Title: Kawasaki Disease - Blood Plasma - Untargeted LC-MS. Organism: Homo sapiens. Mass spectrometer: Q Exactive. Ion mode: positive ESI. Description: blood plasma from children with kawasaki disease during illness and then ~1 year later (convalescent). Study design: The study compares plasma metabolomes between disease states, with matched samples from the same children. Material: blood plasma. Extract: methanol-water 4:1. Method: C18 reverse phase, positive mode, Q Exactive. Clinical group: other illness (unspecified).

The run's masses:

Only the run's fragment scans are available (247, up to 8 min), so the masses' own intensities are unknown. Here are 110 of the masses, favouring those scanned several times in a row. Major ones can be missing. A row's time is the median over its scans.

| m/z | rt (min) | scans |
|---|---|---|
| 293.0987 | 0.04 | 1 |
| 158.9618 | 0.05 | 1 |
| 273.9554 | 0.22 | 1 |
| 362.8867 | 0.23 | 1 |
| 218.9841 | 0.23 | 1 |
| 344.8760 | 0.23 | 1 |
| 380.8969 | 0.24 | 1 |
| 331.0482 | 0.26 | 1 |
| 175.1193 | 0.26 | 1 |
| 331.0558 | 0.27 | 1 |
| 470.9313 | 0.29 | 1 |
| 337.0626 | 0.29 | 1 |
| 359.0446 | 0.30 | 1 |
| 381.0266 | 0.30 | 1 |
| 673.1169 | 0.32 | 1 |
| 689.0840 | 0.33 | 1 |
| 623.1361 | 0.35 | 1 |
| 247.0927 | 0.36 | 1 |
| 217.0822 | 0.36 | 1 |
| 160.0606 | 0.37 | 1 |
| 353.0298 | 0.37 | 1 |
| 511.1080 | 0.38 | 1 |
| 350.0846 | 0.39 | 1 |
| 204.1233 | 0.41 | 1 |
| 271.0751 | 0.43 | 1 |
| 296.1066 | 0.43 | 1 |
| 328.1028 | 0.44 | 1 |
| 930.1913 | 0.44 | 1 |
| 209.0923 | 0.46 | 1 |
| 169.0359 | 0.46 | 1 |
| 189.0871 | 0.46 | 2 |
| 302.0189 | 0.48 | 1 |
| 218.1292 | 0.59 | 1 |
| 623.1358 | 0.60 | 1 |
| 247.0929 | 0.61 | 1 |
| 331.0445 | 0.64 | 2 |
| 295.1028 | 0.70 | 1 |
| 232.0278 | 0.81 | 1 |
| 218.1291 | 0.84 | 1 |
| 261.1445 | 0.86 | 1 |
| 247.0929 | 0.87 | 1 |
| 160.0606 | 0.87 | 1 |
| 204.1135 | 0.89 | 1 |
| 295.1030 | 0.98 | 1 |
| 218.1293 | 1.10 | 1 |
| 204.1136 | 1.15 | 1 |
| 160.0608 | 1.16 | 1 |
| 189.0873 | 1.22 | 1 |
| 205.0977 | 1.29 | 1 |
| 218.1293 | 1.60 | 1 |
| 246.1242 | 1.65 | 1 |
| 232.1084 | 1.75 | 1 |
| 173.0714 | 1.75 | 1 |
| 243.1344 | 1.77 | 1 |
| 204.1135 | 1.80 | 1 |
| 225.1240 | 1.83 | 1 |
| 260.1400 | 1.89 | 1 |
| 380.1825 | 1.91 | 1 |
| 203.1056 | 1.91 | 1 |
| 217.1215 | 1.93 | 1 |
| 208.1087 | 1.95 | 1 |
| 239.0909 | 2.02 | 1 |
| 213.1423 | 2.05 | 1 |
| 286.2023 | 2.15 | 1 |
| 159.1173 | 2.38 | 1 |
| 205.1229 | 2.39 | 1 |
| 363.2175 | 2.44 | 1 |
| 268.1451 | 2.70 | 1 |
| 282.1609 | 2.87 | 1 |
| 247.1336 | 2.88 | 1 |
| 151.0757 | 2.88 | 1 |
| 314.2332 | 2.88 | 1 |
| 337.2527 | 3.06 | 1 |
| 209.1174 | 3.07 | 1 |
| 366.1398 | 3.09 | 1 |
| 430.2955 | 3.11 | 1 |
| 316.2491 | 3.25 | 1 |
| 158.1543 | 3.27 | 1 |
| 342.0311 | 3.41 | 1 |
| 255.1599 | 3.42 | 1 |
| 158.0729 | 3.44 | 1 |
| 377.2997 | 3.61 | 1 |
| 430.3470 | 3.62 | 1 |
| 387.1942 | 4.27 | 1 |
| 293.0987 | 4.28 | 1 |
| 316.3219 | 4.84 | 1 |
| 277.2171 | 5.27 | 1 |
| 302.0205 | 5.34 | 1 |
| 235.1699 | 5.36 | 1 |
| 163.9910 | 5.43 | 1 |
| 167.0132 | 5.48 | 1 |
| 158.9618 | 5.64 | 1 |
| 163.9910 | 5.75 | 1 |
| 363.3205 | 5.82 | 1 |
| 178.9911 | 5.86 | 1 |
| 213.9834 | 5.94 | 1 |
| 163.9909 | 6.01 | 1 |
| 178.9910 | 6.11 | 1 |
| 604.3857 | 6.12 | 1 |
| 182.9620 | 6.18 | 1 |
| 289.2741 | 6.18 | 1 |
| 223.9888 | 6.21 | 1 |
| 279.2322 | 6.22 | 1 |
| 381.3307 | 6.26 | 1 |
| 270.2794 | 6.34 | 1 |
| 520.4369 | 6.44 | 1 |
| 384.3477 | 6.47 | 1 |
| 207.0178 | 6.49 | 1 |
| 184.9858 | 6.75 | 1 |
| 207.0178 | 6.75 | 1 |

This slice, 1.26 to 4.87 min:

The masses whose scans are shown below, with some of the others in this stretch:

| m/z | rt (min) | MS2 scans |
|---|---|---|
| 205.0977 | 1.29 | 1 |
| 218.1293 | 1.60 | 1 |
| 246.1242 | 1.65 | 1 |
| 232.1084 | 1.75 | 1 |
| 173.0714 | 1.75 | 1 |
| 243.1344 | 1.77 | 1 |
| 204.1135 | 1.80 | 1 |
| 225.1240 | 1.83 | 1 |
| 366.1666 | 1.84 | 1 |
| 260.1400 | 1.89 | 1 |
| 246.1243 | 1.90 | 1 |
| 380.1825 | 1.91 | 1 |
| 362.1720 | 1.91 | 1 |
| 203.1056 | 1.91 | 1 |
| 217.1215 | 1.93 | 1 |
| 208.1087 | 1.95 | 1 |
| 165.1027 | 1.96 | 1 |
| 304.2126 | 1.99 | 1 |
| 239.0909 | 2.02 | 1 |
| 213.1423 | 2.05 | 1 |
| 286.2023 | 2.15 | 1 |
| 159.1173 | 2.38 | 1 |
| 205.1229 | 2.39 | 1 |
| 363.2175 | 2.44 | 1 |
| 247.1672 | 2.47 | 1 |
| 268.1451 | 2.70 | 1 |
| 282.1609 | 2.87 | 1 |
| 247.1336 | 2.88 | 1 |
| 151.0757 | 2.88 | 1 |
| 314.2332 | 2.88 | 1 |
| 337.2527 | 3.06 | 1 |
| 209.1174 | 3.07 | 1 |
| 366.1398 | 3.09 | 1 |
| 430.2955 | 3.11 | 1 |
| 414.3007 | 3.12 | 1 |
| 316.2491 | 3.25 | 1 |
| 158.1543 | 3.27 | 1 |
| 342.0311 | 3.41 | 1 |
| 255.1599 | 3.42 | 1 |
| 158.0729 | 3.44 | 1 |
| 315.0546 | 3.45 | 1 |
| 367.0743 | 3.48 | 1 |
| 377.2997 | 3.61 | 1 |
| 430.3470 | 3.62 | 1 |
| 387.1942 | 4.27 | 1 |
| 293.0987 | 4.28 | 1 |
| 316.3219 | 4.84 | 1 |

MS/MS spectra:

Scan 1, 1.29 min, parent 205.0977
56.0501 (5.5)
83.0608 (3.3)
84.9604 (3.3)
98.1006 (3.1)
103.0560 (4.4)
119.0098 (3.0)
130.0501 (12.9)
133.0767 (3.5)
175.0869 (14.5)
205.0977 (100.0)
C11H13N2O2+; most likely C11H12N2O2 as [M+H]+. No structure assigned. Confidence 0.87.
Assigned peaks: 205.0977 precursor | 175.0869 C10H11N2O+ loss of CH2O | 133.0767 C8H9N2+ loss of C3H4O2 | 83.0608 C4H7N2+ loss of C7H6O2 | 56.0501 C3H6N+ loss of C8H7NO2
Candidates for C11H12N2O2 [M+H]+, with the chance of each: 0.11 3-hydroxymethylantipyrine, Cn1c(CO)cc(=O)n1-c1ccccc1 | 0.05 4-hydroxyantipyrine, Cc1c(O)c(=O)n(-c2ccccc2)n1C | 0.84 not listed

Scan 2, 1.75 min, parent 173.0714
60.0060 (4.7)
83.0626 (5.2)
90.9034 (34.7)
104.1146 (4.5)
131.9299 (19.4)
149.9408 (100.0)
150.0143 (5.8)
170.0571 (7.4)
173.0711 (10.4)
Ion formula probably C10H9N2O+. Another ion of the same compound would help confirm this. Some main peaks are unassigned, so the spectrum may be mixed.

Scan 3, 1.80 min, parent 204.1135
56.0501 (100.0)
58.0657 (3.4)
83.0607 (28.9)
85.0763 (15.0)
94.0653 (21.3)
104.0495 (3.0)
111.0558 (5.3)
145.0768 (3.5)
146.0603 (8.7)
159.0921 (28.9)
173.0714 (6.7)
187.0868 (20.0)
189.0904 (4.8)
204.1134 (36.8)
4-Aminoantipyrine, C11H13N3O, [M+H]+, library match (level 2). SMILES Cc1c(N)c(=O)n(-c2ccccc2)n1C.
Assigned peaks: 204.1134 precursor | 187.0868 C11H11N2O+ loss of NH3 | 173.0714 C10H9N2O+ loss of CH5N | 159.0921 C10H11N2+ loss of CH3NO | 146.0603 C9H8NO+ loss of C2H6N2 | 145.0768 C9H9N2+ loss of C2H5NO | 111.0558 C5H7N2O+ loss of C6H7N | 104.0495 C7H6N+ loss of C4H8N2O | 94.0653 C6H8N+ loss of C5H6N2O | 85.0763 C4H9N2+ loss of C7H5NO | 83.0607 C4H7N2+ loss of C7H7NO | 58.0657 C3H8N+ loss of C8H6N2O | 56.0501 C3H6N+ loss of C8H8N2O

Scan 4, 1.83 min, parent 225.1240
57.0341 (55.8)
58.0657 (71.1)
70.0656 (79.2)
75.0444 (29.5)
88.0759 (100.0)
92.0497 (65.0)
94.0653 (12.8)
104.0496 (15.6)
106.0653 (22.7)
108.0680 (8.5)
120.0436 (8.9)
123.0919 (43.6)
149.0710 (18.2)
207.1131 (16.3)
C11H17N2O3+; most likely C11H16N2O3 as [M+H]+. No structure assigned. Confidence 0.92.
Assigned peaks: 207.1131 C11H15N2O2+ loss of H2O | 149.0710 C8H9N2O+ loss of C3H8O2 | 123.0919 C7H11N2+ loss of C4H6O3 | 120.0436 C7H6NO+ loss of C4H11NO2 | 106.0653 C7H8N+ loss of C4H9NO3 | 104.0496 C7H6N+ loss of C4H11NO3 | 94.0653 C6H8N+ loss of C5H9NO3 | 92.0497 C6H6N+ loss of C5H11NO3 | 88.0759 C4H10NO+ loss of C7H7NO2 | 75.0444 C3H7O2+ loss of C8H10N2O | 70.0656 C4H8N+ loss of C7H9NO3 | 58.0657 C3H8N+ loss of C8H9NO3 | 57.0341 C3H5O+ loss of C8H12N2O2

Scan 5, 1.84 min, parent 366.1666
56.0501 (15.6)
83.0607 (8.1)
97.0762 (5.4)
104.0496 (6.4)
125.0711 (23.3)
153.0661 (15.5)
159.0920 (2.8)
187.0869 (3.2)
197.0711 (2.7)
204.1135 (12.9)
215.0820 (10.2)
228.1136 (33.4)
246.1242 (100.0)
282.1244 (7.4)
C17H24N3O6+; most likely C17H23N3O6 as [M+H]+. No structure assigned. Confidence 0.97. Likely class: Azoles.
Assigned peaks: 282.1244 C16H16N3O2+ | 246.1242 C13H16N3O2+ loss of C4H8O4 | 228.1136 C13H14N3O+ loss of C4H10O5 | 215.0820 C12H11N2O2+ loss of C5H13NO4 | 204.1135 C11H14N3O+ loss of C6H10O5 | 153.0661 C7H9N2O2+ | 125.0711 C6H9N2O+ | 104.0496 C7H6N+ | 97.0762 C5H9N2+ | 83.0607 C4H7N2+ | 56.0501 C3H6N+

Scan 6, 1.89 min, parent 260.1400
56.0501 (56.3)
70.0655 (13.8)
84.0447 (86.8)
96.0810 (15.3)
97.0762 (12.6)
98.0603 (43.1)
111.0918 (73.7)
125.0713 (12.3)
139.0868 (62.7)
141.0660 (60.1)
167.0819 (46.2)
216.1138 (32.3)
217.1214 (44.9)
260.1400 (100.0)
Ion formula C14H18N3O2+; adduct and structure open. Confidence 0.97.
Assigned peaks: 260.1400 precursor | 217.1214 C12H15N3O+• | 216.1138 C12H14N3O+ loss of C2H4O | 167.0819 C8H11N2O2+ loss of C6H7N | 141.0660 C6H9N2O2+ loss of C8H9N | 139.0868 C7H11N2O+ loss of C7H7NO | 125.0713 C6H9N2O+ loss of C8H9NO | 111.0918 C6H11N2+ loss of C8H7NO2 | 98.0603 C5H8NO+ loss of C9H10N2O | 97.0762 C5H9N2+ loss of C9H9NO2 | 96.0810 C6H10N+ loss of C8H8N2O2 | 84.0447 C4H6NO+ loss of C10H12N2O | 70.0655 C4H8N+ loss of C10H10N2O2 | 56.0501 C3H6N+

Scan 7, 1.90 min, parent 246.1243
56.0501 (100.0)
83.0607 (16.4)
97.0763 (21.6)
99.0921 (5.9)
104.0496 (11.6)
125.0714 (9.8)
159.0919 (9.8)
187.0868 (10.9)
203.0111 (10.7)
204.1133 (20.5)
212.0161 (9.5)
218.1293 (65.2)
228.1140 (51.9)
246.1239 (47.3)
Ion formula C13H16N3O2+; adduct and structure open. Confidence 1.00. Likely class: Azoles.
Assigned peaks: 246.1239 precursor | 228.1140 C13H14N3O+ loss of H2O | 218.1293 C12H16N3O+ loss of CO | 204.1133 C11H14N3O+ loss of C2H2O | 187.0868 C11H11N2O+ loss of C2H5NO | 159.0919 C10H11N2+ loss of C3H5NO2 | 125.0714 C6H9N2O+ loss of C7H7NO | 104.0496 C7H6N+ loss of C6H10N2O2 | 99.0921 C5H11N2+ loss of C8H5NO2 | 97.0763 C5H9N2+ loss of C8H7NO2 | 83.0607 C4H7N2+ loss of C9H9NO2 | 56.0501 C3H6N+ loss of C10H10N2O2

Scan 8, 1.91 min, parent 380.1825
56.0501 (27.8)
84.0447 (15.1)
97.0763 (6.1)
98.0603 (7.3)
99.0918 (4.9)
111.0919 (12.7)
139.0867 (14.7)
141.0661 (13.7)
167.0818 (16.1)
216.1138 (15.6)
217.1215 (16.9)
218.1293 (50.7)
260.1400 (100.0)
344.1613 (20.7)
C18H26N3O6+; most likely C18H25N3O6 as [M+H]+. No structure assigned. Confidence 0.98.
Assigned peaks: 344.1613 C18H22N3O4+ loss of 2 H2O | 260.1400 C14H18N3O2+ loss of C4H8O4 | 218.1293 C12H16N3O+ loss of C6H10O5 | 217.1215 C12H15N3O+• | 216.1138 C12H14N3O+ loss of C6H12O5 | 167.0818 C8H11N2O2+ | 141.0661 C6H9N2O2+ | 139.0867 C7H11N2O+ | 111.0919 C6H11N2+ | 99.0918 C5H11N2+ | 98.0603 C5H8NO+ | 97.0763 C5H9N2+ | 84.0447 C4H6NO+ | 56.0501 C3H6N+
Candidates for C18H25N3O6 [M+H]+, with the chance of each: 0.16 Cc1c(N(C)C2C(O)OC(CO)C(O)C2O)c(=O)n(-c2ccccc2)n1C (in silico) | 0.13 Cc1c(N(C)CC2(O)OC(CO)C(O)C2O)c(=O)n(-c2ccccc2)n1C | 0.71 not listed

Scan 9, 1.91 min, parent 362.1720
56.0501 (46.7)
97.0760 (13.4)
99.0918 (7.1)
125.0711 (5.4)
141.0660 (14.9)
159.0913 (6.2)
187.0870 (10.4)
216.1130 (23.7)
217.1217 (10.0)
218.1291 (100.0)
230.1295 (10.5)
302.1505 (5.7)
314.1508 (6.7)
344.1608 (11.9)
Comes out with scan 8, and together they fit one molecule, C18H25N3O6, as [M+H]+ there and [M+H-H2O]+ here. The ion is then C18H24N3O5+.
Assigned peaks: 344.1608 C18H22N3O4+ loss of H2O | 314.1508 C17H20N3O3+ loss of CH4O2 | 302.1505 C16H20N3O3+ loss of C2H4O2 | 230.1295 C13H16N3O+ loss of C5H8O4 | 218.1291 C12H16N3O+ loss of C6H8O4 | 217.1217 C12H15N3O+• | 216.1130 C12H14N3O+ loss of C6H10O4 | 187.0870 C11H11N2O+ loss of C7H13NO4 | 159.0913 C10H11N2+ | 141.0660 C6H9N2O2+ | 125.0711 C6H9N2O+ | 99.0918 C5H11N2+ | 97.0760 C5H9N2+ | 56.0501 C3H6N+

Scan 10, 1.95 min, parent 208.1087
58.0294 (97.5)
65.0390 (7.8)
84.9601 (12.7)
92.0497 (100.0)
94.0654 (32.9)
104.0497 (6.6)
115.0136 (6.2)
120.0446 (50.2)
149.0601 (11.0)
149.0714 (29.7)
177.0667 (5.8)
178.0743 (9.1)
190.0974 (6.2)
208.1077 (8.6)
Ion formula C10H14N3O2+; adduct and structure open. Confidence 0.96.
Assigned peaks: 208.1077 precursor | 190.0974 C10H12N3O+ loss of H2O | 177.0667 C9H9N2O2+ loss of CH5N | 149.0714 C8H9N2O+ loss of C2H5NO | 149.0601 C9H9O2+ loss of CH5N3 | 120.0446 C7H6NO+ loss of C3H8N2O | 104.0497 C7H6N+ loss of C3H8N2O2 | 94.0654 C6H8N+ loss of C4H6N2O2 | 92.0497 C6H6N+ loss of C4H8N2O2 | 65.0390 C5H5+ loss of C5H9N3O2 | 58.0294 C2H4NO+ loss of C8H10N2O

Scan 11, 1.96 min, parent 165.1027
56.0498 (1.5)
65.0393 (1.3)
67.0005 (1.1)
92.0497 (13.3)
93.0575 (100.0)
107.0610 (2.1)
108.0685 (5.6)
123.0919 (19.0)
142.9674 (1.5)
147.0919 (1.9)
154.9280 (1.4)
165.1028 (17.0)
C9H13N2O+; most likely C9H12N2O as [M+H]+. No structure assigned. Confidence 0.99. Likely class: Benzene and substituted derivatives.
Assigned peaks: 165.1028 precursor | 123.0919 C7H11N2+ loss of C2H2O | 93.0575 C6H7N+• | 92.0497 C6H6N+ loss of C3H7NO
Candidates for C9H12N2O [M+H]+, with the chance of each: 0.48 N-methyl-N'-phenylacetohydrazide, CC(=O)N(C)Nc1ccccc1 | 0.52 not listed

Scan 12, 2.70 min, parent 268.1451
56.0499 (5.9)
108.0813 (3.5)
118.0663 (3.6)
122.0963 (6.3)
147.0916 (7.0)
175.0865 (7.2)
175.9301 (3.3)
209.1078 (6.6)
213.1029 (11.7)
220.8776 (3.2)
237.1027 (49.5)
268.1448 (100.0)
C16H18N3O+; most likely C16H17N3O as [M+H]+. No structure assigned. Confidence 0.90. Likely class: Azoles.
Assigned peaks: 268.1448 precursor | 237.1027 C15H13N2O+ loss of CH5N | 213.1029 C13H13N2O+ loss of C3H5N | 209.1078 C14H13N2+ loss of C2H5NO | 175.0865 C10H11N2O+ loss of C6H7N | 147.0916 C9H11N2+ loss of C7H7NO | 122.0963 C8H12N+ loss of C8H6N2O | 118.0663 C8H8N+ loss of C8H10N2O | 108.0813 C7H10N+ loss of C9H8N2O | 56.0499 C3H6N+
Candidates for C16H17N3O [M+H]+, with the chance of each: 0.19 Cc1c(-c2cccn2C)c(=O)n(-c2ccccc2)n1C (in silico) | 0.81 not listed

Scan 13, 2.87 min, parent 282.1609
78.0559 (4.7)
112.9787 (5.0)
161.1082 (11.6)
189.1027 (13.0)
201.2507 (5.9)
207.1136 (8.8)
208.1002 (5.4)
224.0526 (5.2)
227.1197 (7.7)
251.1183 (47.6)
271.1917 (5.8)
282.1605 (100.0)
Ion formula probably C17H20N3O+. Confidence 0.69.
Assigned peaks: 282.1605 precursor | 251.1183 C16H15N2O+ loss of CH5N | 208.1002 C14H12N2+• | 189.1027 C11H13N2O+ loss of C6H7N | 161.1082 C10H13N2+ loss of C7H7NO

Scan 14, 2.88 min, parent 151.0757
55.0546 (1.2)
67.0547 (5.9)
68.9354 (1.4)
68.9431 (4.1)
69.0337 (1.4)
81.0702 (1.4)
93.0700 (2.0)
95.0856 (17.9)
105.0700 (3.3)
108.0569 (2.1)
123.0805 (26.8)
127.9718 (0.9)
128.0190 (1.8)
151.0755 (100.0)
Ion formula C9H11O2+; adduct and structure open. Confidence 1.00.
Assigned peaks: 151.0755 precursor | 123.0805 C8H11O+ loss of CO | 105.0700 C8H9+ loss of CH2O2 | 95.0856 C7H11+ loss of C2O2 | 93.0700 C7H9+ loss of C2H2O2 | 81.0702 C6H9+ loss of C3H2O2 | 69.0337 C4H5O+ loss of C5H6O | 67.0547 C5H7+ loss of C4H4O2 | 55.0546 C4H7+ loss of C5H4O2

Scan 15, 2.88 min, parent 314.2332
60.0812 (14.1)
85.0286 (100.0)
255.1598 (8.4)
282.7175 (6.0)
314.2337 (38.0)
Ion formula C17H32NO4+; adduct and structure open. Confidence 1.00. Likely class: Fatty Acyls.
Assigned peaks: 314.2337 precursor | 255.1598 C14H23O4+ loss of C3H9N | 85.0286 C4H5O2+ | 60.0812 C3H10N+

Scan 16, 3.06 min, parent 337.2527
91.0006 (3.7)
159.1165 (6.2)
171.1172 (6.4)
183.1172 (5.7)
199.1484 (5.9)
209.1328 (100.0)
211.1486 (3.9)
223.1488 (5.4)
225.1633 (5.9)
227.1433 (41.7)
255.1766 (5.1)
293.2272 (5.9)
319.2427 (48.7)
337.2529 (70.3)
Ion formula probably C24H33O+. Confidence 0.84.
Assigned peaks: 337.2529 precursor | 319.2427 C24H31+ loss of H2O | 293.2272 C22H29+ loss of C2H4O | 227.1433 C16H19O+ loss of C8H14 | 225.1633 C17H21+ loss of C7H12O | 223.1488 C17H19+ loss of C7H14O | 209.1328 C16H17+ loss of C8H16O | 199.1484 C15H19+ loss of C9H14O | 183.1172 C14H15+ loss of C10H18O | 171.1172 C13H15+ loss of C11H18O | 159.1165 C12H15+ loss of C12H18O

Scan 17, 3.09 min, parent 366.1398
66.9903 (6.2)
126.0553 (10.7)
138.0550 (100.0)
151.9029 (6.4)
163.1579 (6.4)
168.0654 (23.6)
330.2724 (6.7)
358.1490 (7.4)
Tentatively Gal.beta.1-4GlcNAc, CC(=O)NC1C(O)OC(CO)C(OC2OC(CO)C(O)C(O)C2O)C1O or a related isomer (C14H25NO11, [M+H-H2O]+). Confidence 0.63. Likely class: Organooxygen compounds.
Assigned peaks: 168.0654 C8H10NO3+ loss of C6H14O7 | 138.0550 C7H8NO2+ | 126.0553 C6H8NO2+

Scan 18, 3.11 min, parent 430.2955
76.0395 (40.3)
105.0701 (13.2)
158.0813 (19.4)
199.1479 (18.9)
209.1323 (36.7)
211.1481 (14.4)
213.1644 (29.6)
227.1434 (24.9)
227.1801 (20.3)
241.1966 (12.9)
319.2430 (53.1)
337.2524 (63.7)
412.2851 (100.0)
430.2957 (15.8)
[M+H-2H2O]+ of glycocholic acid (C26H43NO6); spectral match. CC(CCC(=O)NCC(=O)O)C1CCC2C3C(O)CC4CC(O)CCC4(C)C3CC(O)C12C.
Assigned peaks: 430.2957 precursor | 412.2851 C26H38NO3+ loss of H2O | 337.2524 C24H33O+ loss of C2H7NO3 | 319.2430 C24H31+ | 241.1966 C18H25+ loss of C8H15NO4 | 227.1801 C17H23+ | 227.1434 C16H19O+ | 213.1644 C16H21+ | 211.1481 C16H19+ | 209.1323 C16H17+ | 199.1479 C15H19+ | 158.0813 C7H12NO3+ | 105.0701 C8H9+ | 76.0395 C2H6NO2+

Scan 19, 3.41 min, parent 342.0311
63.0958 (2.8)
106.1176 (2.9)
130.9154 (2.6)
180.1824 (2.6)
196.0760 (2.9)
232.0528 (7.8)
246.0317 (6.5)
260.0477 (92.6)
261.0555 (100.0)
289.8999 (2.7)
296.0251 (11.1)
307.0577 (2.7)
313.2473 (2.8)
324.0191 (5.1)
C15H14Cl2NO4+; most likely C15H13Cl2NO4 as [M+H]+. No structure assigned. Confidence 0.97. Likely class: Benzene and substituted derivatives.
Assigned peaks: 324.0191 C15H12Cl2NO3+ loss of H2O | 296.0251 C14H12Cl2NO2+ loss of CH2O2 | 261.0555 C14H12ClNO2+• | 260.0477 C14H11ClNO2+ loss of CH3ClO2 | 246.0317 C13H9ClNO2+ loss of C2H5ClO2 | 232.0528 C13H11ClNO+ loss of C2H3ClO3
Candidates for C15H13Cl2NO4 [M+H]+, with the chance of each: 0.25 3'-hydroxy-4'-methoxydiclofenac, COc1cc(Cl)c(Nc2ccccc2CC(=O)O)c(Cl)c1O | 0.06 COc1cc(Cl)c(Nc2ccc(O)cc2CC(=O)O)c(Cl)c1 (in silico) | 0.05 COc1ccc(Nc2c(Cl)cc(O)cc2Cl)c(CC(=O)O)c1 (in silico) | 0.64 not listed

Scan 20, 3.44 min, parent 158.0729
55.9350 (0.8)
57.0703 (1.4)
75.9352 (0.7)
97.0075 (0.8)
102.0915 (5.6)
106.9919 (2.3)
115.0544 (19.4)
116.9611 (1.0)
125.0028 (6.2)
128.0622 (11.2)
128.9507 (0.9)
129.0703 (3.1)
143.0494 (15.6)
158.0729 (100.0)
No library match. Formula: undetermined. Mass differences fit CH2O to 128.0622. Low-mass fragments fit 129.0703 C10H9+, 115.0544 C9H7+, 57.0703 C4H9+.

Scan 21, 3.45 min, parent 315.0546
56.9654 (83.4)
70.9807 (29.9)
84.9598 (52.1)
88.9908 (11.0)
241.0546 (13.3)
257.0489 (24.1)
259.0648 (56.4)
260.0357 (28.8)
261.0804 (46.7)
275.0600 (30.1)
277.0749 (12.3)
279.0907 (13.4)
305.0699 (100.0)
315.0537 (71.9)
Reads as calcium adduct ion (CaC15H15O5+). Confidence 0.78.

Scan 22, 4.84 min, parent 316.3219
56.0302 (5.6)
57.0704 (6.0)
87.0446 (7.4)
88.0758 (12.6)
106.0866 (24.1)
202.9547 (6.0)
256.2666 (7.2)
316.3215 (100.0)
C19H42NO2+; most likely C19H41NO2 as [M+H]+. No structure assigned. Confidence 0.92.
Assigned peaks: 316.3215 precursor | 106.0866 C4H12NO2+ | 88.0758 C4H10NO+ | 87.0446 C4H7O2+ | 57.0704 C4H9+
Candidates, with the chance of each: 0.38 2-[2-hydroxyethyl(pentadecyl)amino]ethanol, CCCCCCCCCCCCCCCN(CCO)CCO as [M+H]+ | 0.19 FA 19:0, CCCCCCCCCCCCCCCCCCC(=O)O as [M+NH4]+ | 0.10 Methyl stearate, CCCCCCCCCCCCCCCCCC(=O)OC as [M+NH4]+ | 0.33 not listed

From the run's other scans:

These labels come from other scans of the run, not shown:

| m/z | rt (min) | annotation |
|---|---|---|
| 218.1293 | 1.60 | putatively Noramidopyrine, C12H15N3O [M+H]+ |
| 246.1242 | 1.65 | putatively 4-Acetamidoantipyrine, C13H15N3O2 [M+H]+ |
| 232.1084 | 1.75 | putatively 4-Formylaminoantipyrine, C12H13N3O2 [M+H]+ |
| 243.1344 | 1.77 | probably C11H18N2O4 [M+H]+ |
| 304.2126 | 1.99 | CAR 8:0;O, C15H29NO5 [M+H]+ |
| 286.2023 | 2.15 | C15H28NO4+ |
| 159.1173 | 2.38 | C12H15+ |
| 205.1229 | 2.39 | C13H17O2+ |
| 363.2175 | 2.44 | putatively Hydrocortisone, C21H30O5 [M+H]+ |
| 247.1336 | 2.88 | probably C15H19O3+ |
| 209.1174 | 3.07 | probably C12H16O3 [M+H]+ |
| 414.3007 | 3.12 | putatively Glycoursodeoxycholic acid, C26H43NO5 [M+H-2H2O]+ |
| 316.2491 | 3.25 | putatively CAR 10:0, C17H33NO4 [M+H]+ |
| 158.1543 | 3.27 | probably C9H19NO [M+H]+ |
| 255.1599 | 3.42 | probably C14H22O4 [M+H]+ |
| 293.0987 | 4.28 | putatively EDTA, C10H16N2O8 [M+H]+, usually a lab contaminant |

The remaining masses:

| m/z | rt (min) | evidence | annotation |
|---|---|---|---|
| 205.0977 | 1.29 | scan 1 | probably C11H12N2O2 [M+H]+ |
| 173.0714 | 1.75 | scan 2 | tentatively C10H9N2O+ (the spectrum may be mixed) |
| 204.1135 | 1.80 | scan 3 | putatively 4-Aminoantipyrine, C11H13N3O [M+H]+ |
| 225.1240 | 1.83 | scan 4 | probably C11H16N2O3 [M+H]+ |
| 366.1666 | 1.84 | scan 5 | probably C17H23N3O6 [M+H]+ |
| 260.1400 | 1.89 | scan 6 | C14H18N3O2+ |
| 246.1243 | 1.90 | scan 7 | C13H16N3O2+ |
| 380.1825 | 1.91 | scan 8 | probably C18H25N3O6 [M+H]+ |
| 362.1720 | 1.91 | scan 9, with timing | probably [M+H-H2O]+ of the molecule that gives 380.1825 (C18H25N3O6) |
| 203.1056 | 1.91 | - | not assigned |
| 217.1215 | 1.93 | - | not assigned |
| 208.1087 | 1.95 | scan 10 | C10H14N3O2+ |
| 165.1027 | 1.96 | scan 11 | probably C9H12N2O [M+H]+ |
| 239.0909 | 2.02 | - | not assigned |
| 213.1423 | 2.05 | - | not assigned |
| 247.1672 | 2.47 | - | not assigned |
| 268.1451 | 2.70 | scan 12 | probably C16H17N3O [M+H]+ |
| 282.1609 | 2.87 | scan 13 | tentatively C17H20N3O+ |
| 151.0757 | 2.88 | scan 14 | C9H11O2+ |
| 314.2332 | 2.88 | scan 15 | C17H32NO4+ |
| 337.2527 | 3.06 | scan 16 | tentatively C24H33O+ |
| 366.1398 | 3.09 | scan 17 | tentatively Gal.beta.1-4GlcNAc or an isomer, C14H25NO11 [M+H-H2O]+ |
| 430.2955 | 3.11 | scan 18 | putatively glycocholic acid, C26H43NO6 [M+H-2H2O]+ |
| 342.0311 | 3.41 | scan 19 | probably C15H13Cl2NO4 [M+H]+ |
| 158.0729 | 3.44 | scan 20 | not assigned |
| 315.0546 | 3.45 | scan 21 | probably a calcium adduct ion |
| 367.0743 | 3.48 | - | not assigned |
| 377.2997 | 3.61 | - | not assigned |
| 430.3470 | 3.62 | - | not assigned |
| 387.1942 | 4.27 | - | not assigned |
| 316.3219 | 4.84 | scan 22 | probably C19H41NO2 [M+H]+ |

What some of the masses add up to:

- At 1.91 min, 2 masses probably come from one molecule, C18H25N3O6: 380.1825 [M+H]+ and 362.1720 [M+H-H2O]+.